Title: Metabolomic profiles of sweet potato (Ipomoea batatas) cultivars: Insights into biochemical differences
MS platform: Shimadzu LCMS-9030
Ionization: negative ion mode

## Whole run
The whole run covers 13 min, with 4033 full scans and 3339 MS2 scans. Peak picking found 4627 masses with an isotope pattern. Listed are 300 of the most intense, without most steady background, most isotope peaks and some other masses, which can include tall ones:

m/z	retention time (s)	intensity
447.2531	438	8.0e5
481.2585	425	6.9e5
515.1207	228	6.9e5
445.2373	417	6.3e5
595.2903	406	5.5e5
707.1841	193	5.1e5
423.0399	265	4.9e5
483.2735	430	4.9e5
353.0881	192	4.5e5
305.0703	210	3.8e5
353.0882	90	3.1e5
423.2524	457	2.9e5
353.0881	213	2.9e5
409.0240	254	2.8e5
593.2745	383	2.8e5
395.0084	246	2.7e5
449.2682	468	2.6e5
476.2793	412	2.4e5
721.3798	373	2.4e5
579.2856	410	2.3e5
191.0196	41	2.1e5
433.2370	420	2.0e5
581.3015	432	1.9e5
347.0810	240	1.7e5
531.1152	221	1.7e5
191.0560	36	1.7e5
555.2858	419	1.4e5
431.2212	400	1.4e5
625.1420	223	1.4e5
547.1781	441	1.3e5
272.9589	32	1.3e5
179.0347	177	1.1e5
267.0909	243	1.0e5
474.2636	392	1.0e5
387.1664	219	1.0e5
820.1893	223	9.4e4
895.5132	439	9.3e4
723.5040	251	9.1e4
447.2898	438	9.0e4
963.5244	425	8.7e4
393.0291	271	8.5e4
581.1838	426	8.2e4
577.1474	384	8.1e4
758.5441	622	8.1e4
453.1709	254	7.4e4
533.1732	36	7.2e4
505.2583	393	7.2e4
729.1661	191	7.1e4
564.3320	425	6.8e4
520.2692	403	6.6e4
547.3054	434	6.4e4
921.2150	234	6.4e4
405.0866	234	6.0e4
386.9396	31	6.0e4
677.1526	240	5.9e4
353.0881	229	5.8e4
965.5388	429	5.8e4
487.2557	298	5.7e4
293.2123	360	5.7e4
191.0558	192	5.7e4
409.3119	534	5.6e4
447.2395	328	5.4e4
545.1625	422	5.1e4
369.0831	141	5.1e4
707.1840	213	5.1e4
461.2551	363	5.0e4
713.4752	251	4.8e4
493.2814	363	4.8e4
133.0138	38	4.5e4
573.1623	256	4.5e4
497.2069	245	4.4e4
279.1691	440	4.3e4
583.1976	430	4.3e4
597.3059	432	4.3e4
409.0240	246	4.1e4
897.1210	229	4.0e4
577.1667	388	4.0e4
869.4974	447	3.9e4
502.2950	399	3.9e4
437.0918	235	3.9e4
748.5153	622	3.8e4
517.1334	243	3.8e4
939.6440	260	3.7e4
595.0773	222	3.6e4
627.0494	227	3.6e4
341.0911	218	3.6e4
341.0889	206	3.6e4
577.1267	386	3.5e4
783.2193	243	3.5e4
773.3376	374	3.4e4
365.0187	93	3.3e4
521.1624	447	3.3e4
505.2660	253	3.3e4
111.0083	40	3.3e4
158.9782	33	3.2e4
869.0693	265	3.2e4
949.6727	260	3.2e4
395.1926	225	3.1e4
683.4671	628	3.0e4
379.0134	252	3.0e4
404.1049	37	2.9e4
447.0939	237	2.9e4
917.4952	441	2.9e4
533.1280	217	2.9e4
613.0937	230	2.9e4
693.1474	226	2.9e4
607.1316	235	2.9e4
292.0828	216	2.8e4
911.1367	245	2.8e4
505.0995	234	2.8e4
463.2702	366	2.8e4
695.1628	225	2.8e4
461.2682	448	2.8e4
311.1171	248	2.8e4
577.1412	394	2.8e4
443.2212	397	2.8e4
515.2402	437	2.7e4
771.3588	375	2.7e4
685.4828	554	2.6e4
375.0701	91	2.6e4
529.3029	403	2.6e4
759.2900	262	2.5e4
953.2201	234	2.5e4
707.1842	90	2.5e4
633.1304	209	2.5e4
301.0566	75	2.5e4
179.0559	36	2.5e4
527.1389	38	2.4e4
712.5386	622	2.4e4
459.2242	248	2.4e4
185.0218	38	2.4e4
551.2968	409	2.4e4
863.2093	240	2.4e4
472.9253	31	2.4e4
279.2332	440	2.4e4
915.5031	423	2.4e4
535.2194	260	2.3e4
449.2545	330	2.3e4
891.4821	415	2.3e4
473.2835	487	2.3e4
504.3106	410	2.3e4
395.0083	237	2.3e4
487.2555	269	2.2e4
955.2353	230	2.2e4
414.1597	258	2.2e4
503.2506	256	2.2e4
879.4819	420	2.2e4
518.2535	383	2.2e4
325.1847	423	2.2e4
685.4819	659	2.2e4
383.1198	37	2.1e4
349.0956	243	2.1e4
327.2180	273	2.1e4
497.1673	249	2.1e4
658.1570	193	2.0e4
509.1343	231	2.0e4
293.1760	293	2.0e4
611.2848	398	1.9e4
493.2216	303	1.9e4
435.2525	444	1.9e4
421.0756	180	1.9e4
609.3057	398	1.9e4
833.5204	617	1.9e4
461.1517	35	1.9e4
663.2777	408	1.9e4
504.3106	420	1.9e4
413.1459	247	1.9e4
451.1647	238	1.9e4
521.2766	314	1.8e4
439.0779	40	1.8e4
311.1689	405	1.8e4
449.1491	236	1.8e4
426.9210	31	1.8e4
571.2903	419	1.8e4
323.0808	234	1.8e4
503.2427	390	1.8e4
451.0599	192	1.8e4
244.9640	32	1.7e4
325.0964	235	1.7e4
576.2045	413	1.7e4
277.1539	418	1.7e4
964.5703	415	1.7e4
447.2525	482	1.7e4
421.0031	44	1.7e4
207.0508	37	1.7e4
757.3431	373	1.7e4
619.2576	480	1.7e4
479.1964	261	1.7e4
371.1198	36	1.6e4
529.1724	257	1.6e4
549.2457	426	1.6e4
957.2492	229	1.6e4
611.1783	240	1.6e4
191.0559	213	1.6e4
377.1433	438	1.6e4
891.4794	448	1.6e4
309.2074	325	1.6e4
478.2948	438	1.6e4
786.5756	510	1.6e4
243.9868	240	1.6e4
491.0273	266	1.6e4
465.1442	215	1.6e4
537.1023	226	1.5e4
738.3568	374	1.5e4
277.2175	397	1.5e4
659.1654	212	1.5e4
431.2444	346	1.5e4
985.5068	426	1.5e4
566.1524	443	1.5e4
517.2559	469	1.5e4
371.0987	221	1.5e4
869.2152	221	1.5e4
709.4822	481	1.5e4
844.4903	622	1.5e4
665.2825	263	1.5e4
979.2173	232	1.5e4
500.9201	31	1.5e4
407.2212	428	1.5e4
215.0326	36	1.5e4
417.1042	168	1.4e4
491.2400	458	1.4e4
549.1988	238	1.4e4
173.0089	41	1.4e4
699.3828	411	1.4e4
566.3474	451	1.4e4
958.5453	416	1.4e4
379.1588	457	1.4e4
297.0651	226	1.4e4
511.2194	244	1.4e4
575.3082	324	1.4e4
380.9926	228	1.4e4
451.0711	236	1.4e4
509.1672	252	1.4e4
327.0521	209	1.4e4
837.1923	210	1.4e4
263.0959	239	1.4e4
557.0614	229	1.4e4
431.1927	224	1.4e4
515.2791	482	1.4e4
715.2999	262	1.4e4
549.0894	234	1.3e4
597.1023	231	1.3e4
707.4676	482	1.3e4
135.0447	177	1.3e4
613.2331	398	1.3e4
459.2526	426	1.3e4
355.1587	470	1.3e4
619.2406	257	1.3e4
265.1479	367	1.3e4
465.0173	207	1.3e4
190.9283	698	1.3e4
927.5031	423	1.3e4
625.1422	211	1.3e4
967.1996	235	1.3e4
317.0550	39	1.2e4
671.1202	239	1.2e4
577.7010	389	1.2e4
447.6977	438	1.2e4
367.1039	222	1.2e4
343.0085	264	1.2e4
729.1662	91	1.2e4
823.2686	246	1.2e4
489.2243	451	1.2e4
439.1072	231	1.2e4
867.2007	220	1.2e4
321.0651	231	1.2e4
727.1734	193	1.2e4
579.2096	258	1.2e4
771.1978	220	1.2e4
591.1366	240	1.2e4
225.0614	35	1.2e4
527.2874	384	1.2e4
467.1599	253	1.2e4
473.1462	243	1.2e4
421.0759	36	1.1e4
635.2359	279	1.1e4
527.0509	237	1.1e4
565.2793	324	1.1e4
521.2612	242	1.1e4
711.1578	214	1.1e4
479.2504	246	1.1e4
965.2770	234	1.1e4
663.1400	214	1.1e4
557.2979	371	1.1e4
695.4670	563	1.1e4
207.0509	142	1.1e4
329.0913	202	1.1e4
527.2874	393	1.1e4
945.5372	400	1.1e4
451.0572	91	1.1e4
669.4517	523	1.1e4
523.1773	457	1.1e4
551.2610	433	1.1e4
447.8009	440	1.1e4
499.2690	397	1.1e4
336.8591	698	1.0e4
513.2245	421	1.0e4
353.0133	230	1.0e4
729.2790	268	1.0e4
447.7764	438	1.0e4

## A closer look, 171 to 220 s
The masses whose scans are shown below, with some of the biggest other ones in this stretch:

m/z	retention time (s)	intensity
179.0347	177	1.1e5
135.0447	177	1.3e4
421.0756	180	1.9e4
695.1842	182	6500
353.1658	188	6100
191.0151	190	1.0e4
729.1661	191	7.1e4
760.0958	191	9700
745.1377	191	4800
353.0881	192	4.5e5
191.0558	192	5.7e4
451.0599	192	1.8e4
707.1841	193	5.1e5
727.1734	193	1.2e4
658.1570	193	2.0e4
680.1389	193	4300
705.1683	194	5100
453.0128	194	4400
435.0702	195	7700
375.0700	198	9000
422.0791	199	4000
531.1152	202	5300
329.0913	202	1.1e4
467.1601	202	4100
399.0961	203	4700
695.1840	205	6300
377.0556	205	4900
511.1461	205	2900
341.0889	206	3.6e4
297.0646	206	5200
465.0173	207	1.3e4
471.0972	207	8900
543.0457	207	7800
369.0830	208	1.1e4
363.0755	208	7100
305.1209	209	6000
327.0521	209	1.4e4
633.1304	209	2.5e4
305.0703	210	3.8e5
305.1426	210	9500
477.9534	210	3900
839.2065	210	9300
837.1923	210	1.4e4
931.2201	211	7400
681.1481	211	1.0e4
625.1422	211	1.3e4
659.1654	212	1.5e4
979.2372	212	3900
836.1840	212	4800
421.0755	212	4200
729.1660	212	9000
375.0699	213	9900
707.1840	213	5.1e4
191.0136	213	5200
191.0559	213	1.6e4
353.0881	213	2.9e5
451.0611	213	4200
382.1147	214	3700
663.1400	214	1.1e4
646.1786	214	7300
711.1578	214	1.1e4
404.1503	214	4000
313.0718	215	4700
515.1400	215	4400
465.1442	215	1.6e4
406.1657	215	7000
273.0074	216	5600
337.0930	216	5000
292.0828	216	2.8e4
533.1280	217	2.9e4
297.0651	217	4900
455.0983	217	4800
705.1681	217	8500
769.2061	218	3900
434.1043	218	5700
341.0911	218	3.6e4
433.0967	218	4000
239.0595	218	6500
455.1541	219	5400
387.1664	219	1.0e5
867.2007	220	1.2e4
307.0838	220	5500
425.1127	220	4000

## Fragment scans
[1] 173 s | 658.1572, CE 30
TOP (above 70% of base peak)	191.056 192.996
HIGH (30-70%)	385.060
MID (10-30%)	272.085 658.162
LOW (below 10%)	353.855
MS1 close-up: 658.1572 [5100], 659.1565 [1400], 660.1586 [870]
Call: Ion formula probably C26H32N3O15S-. Confidence 0.66.
Ranked candidates for C26H33N3O15S [M-H]-:
  NC(CCC(=O)NC(CSc1cc(C=CC(=O)OC2CC(O)(C(=O)O)CC(O)C2O)cc(O)c1O)C(=O)NCC(=O)O)C(=O)O (in silico), p=0.10
  NC(CCC(=O)NC(CSc1c(C=CC(=O)OC2CC(O)(C(=O)O)CC(O)C2O)ccc(O)c1O)C(=O)NCC(=O)O)C(=O)O (in silico), p=0.06
  other, p=0.84
Annotated peaks:
  658.162 = C26H32N3O15S- precursor
  385.060 = C16H17O9S-
  192.996 = C9H5O3S-
  191.056 = C7H11O6-

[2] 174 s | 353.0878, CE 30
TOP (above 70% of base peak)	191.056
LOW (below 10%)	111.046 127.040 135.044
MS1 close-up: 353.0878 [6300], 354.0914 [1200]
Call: [M-H]- of C16H18O9, probably Chlorogenic Acid, O=C(C=Cc1ccc(O)c(O)c1)OC1CC(O)(C(=O)O)CC(O)C1O. Confidence 0.89.
Ranked candidates for C16H18O9 [M-H]-:
  Chlorogenic Acid, O=C(C=Cc1ccc(O)c(O)c1)OC1CC(O)(C(=O)O)CC(O)C1O, p=0.89
  other, p=0.11
Annotated peaks:
  191.056 = C7H11O6- quinate
  127.040 = C6H7O3-

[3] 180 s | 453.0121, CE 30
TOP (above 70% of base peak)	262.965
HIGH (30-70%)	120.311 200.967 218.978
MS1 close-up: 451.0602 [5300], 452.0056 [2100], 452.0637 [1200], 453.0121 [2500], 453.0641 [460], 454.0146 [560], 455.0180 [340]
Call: Reads as inorganic or metal-containing ion. Confidence 0.80.

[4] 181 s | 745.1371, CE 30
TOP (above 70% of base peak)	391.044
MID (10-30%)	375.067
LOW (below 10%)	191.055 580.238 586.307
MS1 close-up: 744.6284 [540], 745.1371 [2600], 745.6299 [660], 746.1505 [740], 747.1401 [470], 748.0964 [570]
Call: Tentative formulas, best first: C44H25O12-, score 0.46.

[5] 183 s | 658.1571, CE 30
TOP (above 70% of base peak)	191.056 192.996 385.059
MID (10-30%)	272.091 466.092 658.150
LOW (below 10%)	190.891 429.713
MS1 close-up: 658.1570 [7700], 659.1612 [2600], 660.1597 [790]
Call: Ion formula probably C26H32N3O15S-. Confidence 0.66.
Annotated peaks:
  658.150 = C26H32N3O15S- precursor
  466.092 = C19H20N3O9S- (loss of C7H12O6)
  385.059 = C16H17O9S-
  272.091 = C7H18N3O6S-
  192.996 = C9H5O3S-
  191.056 = C7H11O6-

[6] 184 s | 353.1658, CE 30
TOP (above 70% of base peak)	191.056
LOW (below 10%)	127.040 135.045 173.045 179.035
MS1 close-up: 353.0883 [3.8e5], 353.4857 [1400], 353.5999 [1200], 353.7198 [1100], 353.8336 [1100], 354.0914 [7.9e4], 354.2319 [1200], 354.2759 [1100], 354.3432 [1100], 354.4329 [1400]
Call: Tentative formulas, best first: C15H29O7S-, score 0.33. The spectrum may be mixed.

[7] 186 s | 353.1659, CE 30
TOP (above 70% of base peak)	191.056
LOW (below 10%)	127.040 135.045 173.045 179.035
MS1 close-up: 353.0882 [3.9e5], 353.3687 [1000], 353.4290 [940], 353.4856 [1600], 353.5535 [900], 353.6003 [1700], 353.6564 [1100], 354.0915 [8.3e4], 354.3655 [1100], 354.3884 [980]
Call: Tentative formulas, best first: C15H29O7S-, score 0.32. The spectrum may be mixed.

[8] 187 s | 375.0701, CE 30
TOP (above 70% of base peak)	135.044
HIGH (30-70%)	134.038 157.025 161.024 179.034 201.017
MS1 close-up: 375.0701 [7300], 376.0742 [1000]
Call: [M+Na-2H]- of C16H18O9, probably Chlorogenic Acid, O=C(C=Cc1ccc(O)c(O)c1)OC1CC(O)(C(=O)O)CC(O)C1O. This ion alone may not settle the call. Confidence 0.80.
Annotated peaks:
  201.017 = C9H6NaO4- (loss of C7H10O5)
  179.034 = C9H7O4- caffeate
  161.024 = C9H5O3- from *C(=O)C=Cc1ccc(O)c(O)c1
  135.044 = C6H8NaO2-
  134.038 = C8H6O2-•

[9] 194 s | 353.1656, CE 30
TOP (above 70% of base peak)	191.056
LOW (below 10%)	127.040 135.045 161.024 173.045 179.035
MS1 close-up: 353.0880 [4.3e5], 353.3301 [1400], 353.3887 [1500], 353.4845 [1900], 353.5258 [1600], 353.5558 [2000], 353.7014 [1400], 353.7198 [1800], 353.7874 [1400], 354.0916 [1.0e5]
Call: Tentative formulas, best first: C15H29O7S-, score 0.35. The spectrum may be mixed.

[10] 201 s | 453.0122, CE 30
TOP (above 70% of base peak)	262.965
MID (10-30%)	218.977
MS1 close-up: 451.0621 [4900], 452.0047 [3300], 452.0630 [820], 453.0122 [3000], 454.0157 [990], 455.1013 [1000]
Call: Reads as inorganic or metal-containing ion. Confidence 0.80.

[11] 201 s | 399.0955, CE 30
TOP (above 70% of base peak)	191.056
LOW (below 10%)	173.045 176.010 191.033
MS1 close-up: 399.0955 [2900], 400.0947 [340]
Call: Ion formula probably C17H19O11-. Confidence 0.75.
Annotated peaks:
  191.056 = C7H11O6-
  173.045 = C7H9O5-

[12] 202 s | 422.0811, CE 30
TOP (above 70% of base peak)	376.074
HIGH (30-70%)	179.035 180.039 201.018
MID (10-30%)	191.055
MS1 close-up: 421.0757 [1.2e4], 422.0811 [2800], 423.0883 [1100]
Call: Mass differences fit CH2O2 to 376.074.

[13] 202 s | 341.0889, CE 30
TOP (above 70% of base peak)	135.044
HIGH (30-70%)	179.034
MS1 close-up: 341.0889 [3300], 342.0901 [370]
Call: [M-H]- of C15H18O9; a weak lead is Caffeic acid 3-glucoside, O=C(O)C=Cc1ccc(O)c(OC2OC(CO)C(O)C(O)C2O)c1 or something close to it. A better scan would help confirm this. Confidence 0.60.
Ranked candidates for C15H18O9 [M-H]-:
  Caffeic acid 3-glucoside, O=C(O)C=Cc1ccc(O)c(OC2OC(CO)C(O)C(O)C2O)c1, p=0.20
  O=C(O)C=Cc1cc(O)cc(OC2OC(CO)C(O)C(O)C2O)c1, p=0.07
  Glucocaffeic acid, O=C(O)C=Cc1ccc(OC2OC(CO)C(O)C(O)C2O)c(O)c1, p=0.06
  other, p=0.67
Annotated peaks:
  179.034 = C9H7O4- (loss of C6H10O5)
  135.044 = C8H7O2-

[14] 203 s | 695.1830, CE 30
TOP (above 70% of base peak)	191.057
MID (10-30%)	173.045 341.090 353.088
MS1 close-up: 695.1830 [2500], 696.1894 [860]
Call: C31H35O18-; most likely C31H36O18 as [M-H]-. No structure assigned. Confidence 0.78.
Annotated peaks:
  353.088 = C16H17O9-
  191.057 = C7H11O6-
  173.045 = C7H9O5-

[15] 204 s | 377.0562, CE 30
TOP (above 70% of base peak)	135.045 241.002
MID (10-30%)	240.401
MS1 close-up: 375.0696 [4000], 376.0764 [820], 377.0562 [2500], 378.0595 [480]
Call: The ion is C14H17O10S-. Confidence 0.98.
Annotated peaks:
  241.002 = C6H9O8S- (loss of C8H8O2)
  135.045 = C8H7O2-

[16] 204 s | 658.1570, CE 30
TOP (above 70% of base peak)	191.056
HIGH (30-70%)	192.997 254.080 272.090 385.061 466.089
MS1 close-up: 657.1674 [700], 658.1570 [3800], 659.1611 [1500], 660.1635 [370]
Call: Ion formula probably C26H32N3O15S-. Confidence 0.66.
Annotated peaks:
  466.089 = C13H24NO15S- (loss of C13H8N2)
  272.090 = C12H16O7-•
  254.080 = C12H14O6-•
  192.997 = C9H5O3S-
  191.056 = C7H11O6-

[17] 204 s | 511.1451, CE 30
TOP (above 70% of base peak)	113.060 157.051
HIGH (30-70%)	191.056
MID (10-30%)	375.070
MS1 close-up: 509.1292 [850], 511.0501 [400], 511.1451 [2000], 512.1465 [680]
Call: C23H27O13-; most likely C22H26O11 as [M+HCOO]-. No structure assigned. A better scan would help confirm this. Confidence 0.71.
Ranked candidates for C22H26O11 [M+HCOO]-:
  COc1cc(C2Oc3cc(O)cc(OC4OC(CO)C(O)C(O)C4O)c3CC2O)ccc1O (in silico), p=0.13
  Symplocoside, COc1cc(C2Oc3cc(OC4OC(CO)C(O)C(O)C4O)cc(O)c3CC2O)ccc1O, p=0.07
  COc1ccc(C2Oc3cc(OC4OC(CO)C(O)C(O)C4O)cc(O)c3CC2O)cc1O, p=0.03
  other, p=0.77
Annotated peaks:
  375.070 = C18H15O9- (loss of C5H12O4)
  191.056 = C7H11O6-
  157.051 = C7H9O4-

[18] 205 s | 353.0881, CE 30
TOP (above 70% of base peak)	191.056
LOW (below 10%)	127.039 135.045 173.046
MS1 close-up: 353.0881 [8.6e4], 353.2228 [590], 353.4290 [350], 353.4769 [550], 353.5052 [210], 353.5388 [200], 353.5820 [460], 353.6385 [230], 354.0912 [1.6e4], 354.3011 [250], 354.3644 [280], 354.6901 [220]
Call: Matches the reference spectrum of Chlorogenic Acid. Formula C16H18O9, ion [M-H]-, structure O=C(C=Cc1ccc(O)c(O)c1)OC1CC(O)(C(=O)O)CC(O)C1O. The spectrum does not separate it from 1-Caffeoylquinic acid (O=C(C=Cc1ccc(O)c(O)c1)OC1(C(=O)O)CC(O)C(O)C(O)C1).
Annotated peaks:
  191.056 = C7H11O6- (loss of C9H6O3)
  173.046 = C7H9O5- (loss of C9H8O4)
  135.045 = C8H7O2-
  127.039 = C6H7O3-

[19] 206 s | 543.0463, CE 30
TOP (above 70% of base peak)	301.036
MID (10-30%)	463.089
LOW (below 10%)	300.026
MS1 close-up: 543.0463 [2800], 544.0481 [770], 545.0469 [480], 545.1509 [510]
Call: C21H19O15S-; most likely C21H20O15S as [M-H]-. No structure assigned. Confidence 0.99.
Annotated peaks:
  463.089 = C21H19O12- (loss of SO3)
  301.036 = C15H9O7-

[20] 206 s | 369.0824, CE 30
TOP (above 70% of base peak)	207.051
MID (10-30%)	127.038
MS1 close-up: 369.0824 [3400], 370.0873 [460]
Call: C16H17O10-; most likely C16H18O10 as [M-H]-. No structure assigned. Confidence 0.99.
Ranked candidates for C16H18O10 [M-H]-:
  O=C(C=Cc1ccc(O)c(O)c1)OC1CC(O)(C(=O)O)C(O)C(O)C1O, p=0.12
  O=C(C=Cc1ccc(O)c(O)c1)OC1C(O)C(O)CC(O)(C(=O)O)C1O (in silico), p=0.06
  other, p=0.82
Annotated peaks:
  207.051 = C7H11O7- (loss of C9H6O3)

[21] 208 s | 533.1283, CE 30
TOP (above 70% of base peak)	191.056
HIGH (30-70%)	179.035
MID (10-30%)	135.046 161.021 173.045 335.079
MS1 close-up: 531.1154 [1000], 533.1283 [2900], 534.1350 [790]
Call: C25H25O13-; most likely C25H26O13 as [M-H]-. No structure assigned. Confidence 0.94. Class: Organooxygen compounds.
Annotated peaks:
  191.056 = C7H11O6-
  179.035 = C9H7O4-
  173.045 = C7H9O5-
  135.046 = C8H7O2-

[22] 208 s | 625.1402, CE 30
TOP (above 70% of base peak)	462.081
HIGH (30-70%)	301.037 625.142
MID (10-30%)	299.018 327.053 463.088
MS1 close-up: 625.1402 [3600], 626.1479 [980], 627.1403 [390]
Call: C27H29O17-; most likely C27H30O17 as [M-H]-. No structure assigned. Confidence 0.99.
Ranked candidates for C27H30O17 [M-H]-:
  q-Gal-glu, O=c1c(OC2OC(CO)C(O)C(O)C2O)c(-c2ccc(O)c(O)c2)oc2cc(OC3OC(CO)C(O)C(O)C3O)cc(O)c12, p=0.46
  Linocinamarin, O=c1c(OC2OC(CO)C(O)C(O)C2O)c(-c2ccc(O)cc2)oc2c(OC3OC(CO)C(O)C(O)C3O)c(O)cc(O)c12, p=0.04
  other, p=0.50
Annotated peaks:
  625.142 = C27H29O17- precursor
  463.088 = C21H19O12- (loss of C6H10O5)
  462.081 = C21H18O12-•
  301.037 = C15H9O7-

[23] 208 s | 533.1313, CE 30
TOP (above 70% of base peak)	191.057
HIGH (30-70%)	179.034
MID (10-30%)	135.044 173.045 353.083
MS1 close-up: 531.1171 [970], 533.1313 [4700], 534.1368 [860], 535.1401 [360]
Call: C25H25O13-; most likely C25H26O13 as [M-H]-. No structure assigned. Confidence 0.99.
Annotated peaks:
  353.083 = C23H13O4-
  191.057 = C7H11O6-
  179.034 = C9H7O4-
  173.045 = C7H9O5-
  135.044 = C8H7O2-

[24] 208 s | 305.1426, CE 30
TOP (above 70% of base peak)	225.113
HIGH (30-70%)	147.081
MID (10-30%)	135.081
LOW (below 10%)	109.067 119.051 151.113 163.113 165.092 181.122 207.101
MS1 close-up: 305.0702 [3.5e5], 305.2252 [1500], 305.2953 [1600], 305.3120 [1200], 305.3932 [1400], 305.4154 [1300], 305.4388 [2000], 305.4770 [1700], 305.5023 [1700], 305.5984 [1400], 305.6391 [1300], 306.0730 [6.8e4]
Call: By mass alone: 163.113 C11H15O-, 151.113 C10H15O-. The spectrum may be mixed.

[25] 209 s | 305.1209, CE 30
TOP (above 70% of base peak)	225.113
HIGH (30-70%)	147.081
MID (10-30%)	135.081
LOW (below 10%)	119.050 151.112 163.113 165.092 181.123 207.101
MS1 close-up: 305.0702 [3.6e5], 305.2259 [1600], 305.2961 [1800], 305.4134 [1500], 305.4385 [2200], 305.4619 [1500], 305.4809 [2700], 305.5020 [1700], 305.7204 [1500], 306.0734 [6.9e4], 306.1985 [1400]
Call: Reads as multiply charged ion. This ion alone may not settle the call. Confidence 0.90. The spectrum may be mixed.

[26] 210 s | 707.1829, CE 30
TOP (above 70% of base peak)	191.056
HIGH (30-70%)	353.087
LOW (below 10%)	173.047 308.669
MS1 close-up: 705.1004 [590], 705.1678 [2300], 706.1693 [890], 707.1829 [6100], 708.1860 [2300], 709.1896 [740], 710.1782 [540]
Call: The ion is C32H35O18-. Confidence 1.00.
Annotated peaks:
  353.087 = C16H17O9-
  191.056 = C7H11O6-

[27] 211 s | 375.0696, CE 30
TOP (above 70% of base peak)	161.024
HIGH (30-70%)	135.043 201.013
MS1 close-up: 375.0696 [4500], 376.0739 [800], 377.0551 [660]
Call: [M+Na-2H]- of C16H18O9, probably Chlorogenic Acid, O=C(C=Cc1ccc(O)c(O)c1)OC1CC(O)(C(=O)O)CC(O)C1O. This ion alone may not settle the call. Confidence 0.80.
Annotated peaks:
  161.024 = C9H5O3- from *C(=O)C=Cc1ccc(O)c(O)c1
  135.043 = C6H8NaO2-

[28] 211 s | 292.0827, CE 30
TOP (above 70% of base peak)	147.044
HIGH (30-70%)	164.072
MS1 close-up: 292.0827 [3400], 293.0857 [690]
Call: The ion is C14H14NO6-. A better scan would help confirm this.

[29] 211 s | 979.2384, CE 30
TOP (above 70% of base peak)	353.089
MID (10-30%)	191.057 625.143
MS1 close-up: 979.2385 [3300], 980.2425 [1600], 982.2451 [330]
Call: Ion formula probably C43H47O26-. Confidence 0.64.
Annotated peaks:
  625.143 = C27H29O17-
  353.089 = C16H17O9-
  191.057 = C7H11O6-

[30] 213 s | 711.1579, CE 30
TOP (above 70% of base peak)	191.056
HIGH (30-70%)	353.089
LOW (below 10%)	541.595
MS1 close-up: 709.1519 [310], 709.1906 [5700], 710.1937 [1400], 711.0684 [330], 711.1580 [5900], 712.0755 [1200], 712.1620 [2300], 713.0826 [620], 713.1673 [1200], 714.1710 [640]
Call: C34H31O17-; most likely C34H32O17 as [M-H]-. No structure assigned. Confidence 0.71.
Annotated peaks:
  353.089 = C16H17O9-
  191.056 = C7H11O6-

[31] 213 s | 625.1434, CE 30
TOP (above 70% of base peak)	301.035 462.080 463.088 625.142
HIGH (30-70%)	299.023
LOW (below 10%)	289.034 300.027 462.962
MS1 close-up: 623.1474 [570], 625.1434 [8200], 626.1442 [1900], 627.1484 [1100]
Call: C27H29O17-; most likely C27H30O17 as [M-H]-. No structure assigned. Confidence 1.00.
Ranked candidates for C27H30O17 [M-H]-:
  q-Gal-glu, O=c1c(OC2OC(CO)C(O)C(O)C2O)c(-c2ccc(O)c(O)c2)oc2cc(OC3OC(CO)C(O)C(O)C3O)cc(O)c12, p=0.46
  Linocinamarin, O=c1c(OC2OC(CO)C(O)C(O)C2O)c(-c2ccc(O)cc2)oc2c(OC3OC(CO)C(O)C(O)C3O)c(O)cc(O)c12, p=0.04
  other, p=0.50
Annotated peaks:
  625.142 = C27H29O17- precursor
  463.088 = C21H19O12- (loss of C6H10O5)
  462.080 = C21H18O12-•
  301.035 = C15H9O7-

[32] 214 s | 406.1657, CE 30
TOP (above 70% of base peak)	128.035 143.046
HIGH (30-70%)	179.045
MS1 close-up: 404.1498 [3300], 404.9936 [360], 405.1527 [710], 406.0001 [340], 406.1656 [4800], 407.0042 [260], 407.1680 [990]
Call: [M-H]- of C16H29N3O7S; a weak lead is CCCCCC(O)SCC(NC(=O)CCC(N)C(=O)O)C(=O)NCC(=O)O or something close to it. Confidence 0.51. Class: Carboxylic acids and derivatives.
Annotated peaks:
  143.046 = C5H7N2O3-
  128.035 = C5H6NO3-

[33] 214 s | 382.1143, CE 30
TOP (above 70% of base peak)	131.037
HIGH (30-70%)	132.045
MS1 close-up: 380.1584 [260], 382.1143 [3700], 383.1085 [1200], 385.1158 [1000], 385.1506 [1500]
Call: Ion formula probably C17H20NO9-. Confidence 0.76.
Annotated peaks:
  132.045 = C8H6NO-
  131.037 = C8H5NO-•

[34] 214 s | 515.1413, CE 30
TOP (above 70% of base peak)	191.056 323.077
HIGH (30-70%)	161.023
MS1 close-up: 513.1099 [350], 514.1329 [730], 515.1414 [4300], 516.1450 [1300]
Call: Ion formula probably C22H27O14-. A better scan would help confirm this. Confidence 0.78.
Annotated peaks:
  323.077 = C15H15O8- (loss of C7H12O6)
  191.056 = C7H11O6-

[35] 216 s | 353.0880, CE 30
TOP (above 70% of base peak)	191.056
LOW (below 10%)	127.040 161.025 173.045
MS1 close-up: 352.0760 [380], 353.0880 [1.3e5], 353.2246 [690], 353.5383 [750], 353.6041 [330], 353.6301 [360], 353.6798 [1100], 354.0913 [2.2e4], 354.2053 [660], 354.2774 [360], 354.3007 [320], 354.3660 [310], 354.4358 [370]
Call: Comes out with scan 27, and the two masses fit one molecule, C16H18O9, as [M+Na-2H]- there and [M-H]- here. Putatively Chlorogenic Acid (C16H18O9, [M-H]-): O=C(C=Cc1ccc(O)c(O)c1)OC1CC(O)(C(=O)O)CC(O)C1O No standard was run, so an isomer is possible.
Annotated peaks:
  191.056 = C7H11O6- quinate
  173.045 = C7H9O5- from *C1CC(O)(C(=O)O)CC(O)C1O
  161.025 = C9H5O3- from *C(=O)C=Cc1ccc(O)c(O)c1
  127.040 = C6H7O3-

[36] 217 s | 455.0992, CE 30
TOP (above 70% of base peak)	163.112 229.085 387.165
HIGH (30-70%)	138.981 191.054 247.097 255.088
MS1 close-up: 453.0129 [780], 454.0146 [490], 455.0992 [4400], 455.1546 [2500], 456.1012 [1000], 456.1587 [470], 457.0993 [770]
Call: The ion is C23H19O10-. This ion alone may not settle the call.

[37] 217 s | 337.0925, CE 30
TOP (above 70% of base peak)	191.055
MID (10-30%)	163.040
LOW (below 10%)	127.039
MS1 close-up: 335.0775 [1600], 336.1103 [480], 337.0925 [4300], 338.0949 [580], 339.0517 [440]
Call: Likely O=C(C=Cc1ccc(O)cc1)OC1CC(O)(C(=O)O)CC(O)C1O or a close isomer (C16H18O8, [M-H]-). Confidence 0.81. Class: Organooxygen compounds.
Ranked candidates for C16H18O8 [M-H]-:
  O=C(C=Cc1ccc(O)cc1)OC1CC(O)(C(=O)O)CC(O)C1O, p=0.28
  O=C(C=Cc1ccc(O)cc1)OC1(C(=O)O)CC(O)C(O)C(O)C1, p=0.13
  4-P-Coumaroylquinic acid, O=C(C=Cc1ccc(O)cc1)OC1C(O)CC(O)(C(=O)O)CC1O, p=0.03
  O=C(C=Cc1ccc(O)cc1)OC(=O)C1(O)CC(O)C(O)C(O)C1, p=0.03
  other, p=0.53
Annotated peaks:
  191.055 = C7H11O6- (loss of C9H6O2)
  163.040 = C9H7O3- (loss of C7H10O5)
  127.039 = C6H7O3-

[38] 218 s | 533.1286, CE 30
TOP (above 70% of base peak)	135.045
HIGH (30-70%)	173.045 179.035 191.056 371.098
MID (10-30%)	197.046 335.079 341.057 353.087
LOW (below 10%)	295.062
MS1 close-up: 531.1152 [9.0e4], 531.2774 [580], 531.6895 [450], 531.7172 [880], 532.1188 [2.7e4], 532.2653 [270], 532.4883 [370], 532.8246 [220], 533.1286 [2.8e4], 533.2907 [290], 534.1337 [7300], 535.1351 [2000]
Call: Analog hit: 3,4-di-O-caffeoylquinic acid | O=C(C=Cc1ccc(O)c(O)c1)OC1CC(O)(C(=O)O)CC(O)C1OC(=O)C=Cc1ccc(O)c(O)c1 | [M-H]- | delta +18.0106 | +H2O. (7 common, 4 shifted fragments) Ion formula C25H25O13-. The link is tentative.
Annotated peaks:
  371.098 = C16H19O10- (loss of C9H6O3)
  353.087 = C16H17O9- (loss of C9H8O4)
  197.046 = C9H9O5-
  191.056 = C7H11O6-
  179.035 = C9H7O4-
  173.045 = C7H9O5-
  135.045 = C8H7O2-

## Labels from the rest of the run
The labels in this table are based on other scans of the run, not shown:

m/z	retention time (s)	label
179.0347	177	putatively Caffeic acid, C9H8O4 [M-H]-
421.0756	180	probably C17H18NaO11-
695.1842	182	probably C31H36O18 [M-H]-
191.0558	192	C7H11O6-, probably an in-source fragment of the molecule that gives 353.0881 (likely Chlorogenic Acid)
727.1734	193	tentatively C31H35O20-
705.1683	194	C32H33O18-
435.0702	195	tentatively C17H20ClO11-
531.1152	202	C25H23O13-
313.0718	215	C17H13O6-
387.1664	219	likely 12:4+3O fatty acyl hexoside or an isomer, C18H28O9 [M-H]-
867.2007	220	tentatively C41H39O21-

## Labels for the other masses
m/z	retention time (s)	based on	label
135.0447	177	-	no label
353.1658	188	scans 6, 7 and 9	no label
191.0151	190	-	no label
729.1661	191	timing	probably [2M+Na-2H]- of the molecule that gives 353.0881 (likely Chlorogenic Acid)
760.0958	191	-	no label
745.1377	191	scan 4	no label
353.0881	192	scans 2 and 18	likely Chlorogenic Acid, C16H18O9 [M-H]-
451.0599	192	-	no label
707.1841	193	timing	probably [2M-H]- of the molecule that gives 353.0881 (likely Chlorogenic Acid)
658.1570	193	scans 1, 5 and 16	tentatively C26H32N3O15S-
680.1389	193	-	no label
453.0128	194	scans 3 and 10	probably an inorganic or metal-containing ion
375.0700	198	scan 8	likely Chlorogenic Acid, C16H18O9 [M+Na-2H]-
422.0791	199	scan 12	no label
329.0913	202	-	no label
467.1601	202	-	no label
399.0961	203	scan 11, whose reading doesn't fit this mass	no label
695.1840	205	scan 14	probably C31H36O18 [M-H]-
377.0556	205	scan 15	C14H17O10S-
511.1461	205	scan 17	probably C22H26O11 [M+HCOO]-
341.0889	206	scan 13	tentatively Caffeic acid 3-glucoside or an isomer, C15H18O9 [M-H]-
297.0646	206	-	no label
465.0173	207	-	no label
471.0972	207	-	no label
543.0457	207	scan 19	probably C21H20O15S [M-H]-
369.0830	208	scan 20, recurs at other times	probably C16H18O10 [M-H]- (perhaps background, or a peak's tail)
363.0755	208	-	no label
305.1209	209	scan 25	probably a multiply charged ion
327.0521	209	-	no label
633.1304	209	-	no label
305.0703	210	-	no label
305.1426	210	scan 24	no label
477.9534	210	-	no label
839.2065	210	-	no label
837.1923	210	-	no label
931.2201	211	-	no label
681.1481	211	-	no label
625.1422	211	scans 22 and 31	probably C27H30O17 [M-H]-
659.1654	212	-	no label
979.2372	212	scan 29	tentatively C43H47O26-
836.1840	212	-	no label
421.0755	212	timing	probably [M-H+HCOONa]- of the molecule that gives 353.0881 (putatively Chlorogenic Acid)
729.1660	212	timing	probably [2M+Na-2H]- of the molecule that gives 353.0881 (putatively Chlorogenic Acid)
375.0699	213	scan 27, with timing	probably [M+Na-2H]- of the molecule that gives 353.0881 (putatively Chlorogenic Acid)
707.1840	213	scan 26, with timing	probably [2M-H]- of the molecule that gives 353.0881 (putatively Chlorogenic Acid)
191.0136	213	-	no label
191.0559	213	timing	probably an in-source fragment of the molecule that gives 353.0881 (putatively Chlorogenic Acid)
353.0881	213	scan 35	putatively Chlorogenic Acid, C16H18O9 [M-H]-
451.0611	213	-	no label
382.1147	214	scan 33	tentatively C17H20NO9-
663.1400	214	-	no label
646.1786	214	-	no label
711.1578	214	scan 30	probably C34H32O17 [M-H]-
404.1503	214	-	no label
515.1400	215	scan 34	tentatively C22H27O14-
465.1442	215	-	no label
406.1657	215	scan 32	tentatively CCCCCC(O)SCC(NC(=O)CCC(N)C(=O)O)C(=O)NCC(=O)O or an isomer, C16H29N3O7S [M-H]-
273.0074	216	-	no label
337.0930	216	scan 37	likely O=C(C=Cc1ccc(O)cc1)OC1CC(O)(C(=O)O)CC(O)C1O or an isomer, C16H18O8 [M-H]-
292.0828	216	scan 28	probably C14H14NO6-
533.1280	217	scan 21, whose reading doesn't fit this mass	no label
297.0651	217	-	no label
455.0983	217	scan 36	probably C23H19O10-
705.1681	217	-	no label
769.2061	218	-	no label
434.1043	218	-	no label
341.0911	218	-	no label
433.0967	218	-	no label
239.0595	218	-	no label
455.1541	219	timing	probably [M-H+HCOONa]- of the molecule that gives 387.1664 (likely 12:4+3O fatty acyl hexoside or an isomer)
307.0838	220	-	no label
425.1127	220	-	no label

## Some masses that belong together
- At 192 s, 4 masses probably come from one molecule, likely Chlorogenic Acid (C16H18O9): 353.0881 [M-H]-, 707.1841 [2M-H]-, 729.1661 [2M+Na-2H]- and 191.0558 fragment.
- At 213 s, 6 masses probably come from one molecule, putatively Chlorogenic Acid (C16H18O9): 353.0881 [M-H]-, 375.0699 [M+Na-2H]-, 421.0755 [M-H+HCOONa]-, 707.1840 [2M-H]-, 729.1660 [2M+Na-2H]- and 191.0559 fragment.
- At 219 s, 2 masses probably come from one molecule, likely 12:4+3O fatty acyl hexoside or an isomer (C18H28O9): 387.1664 [M-H]- and 455.1541 [M-H+HCOONa]-.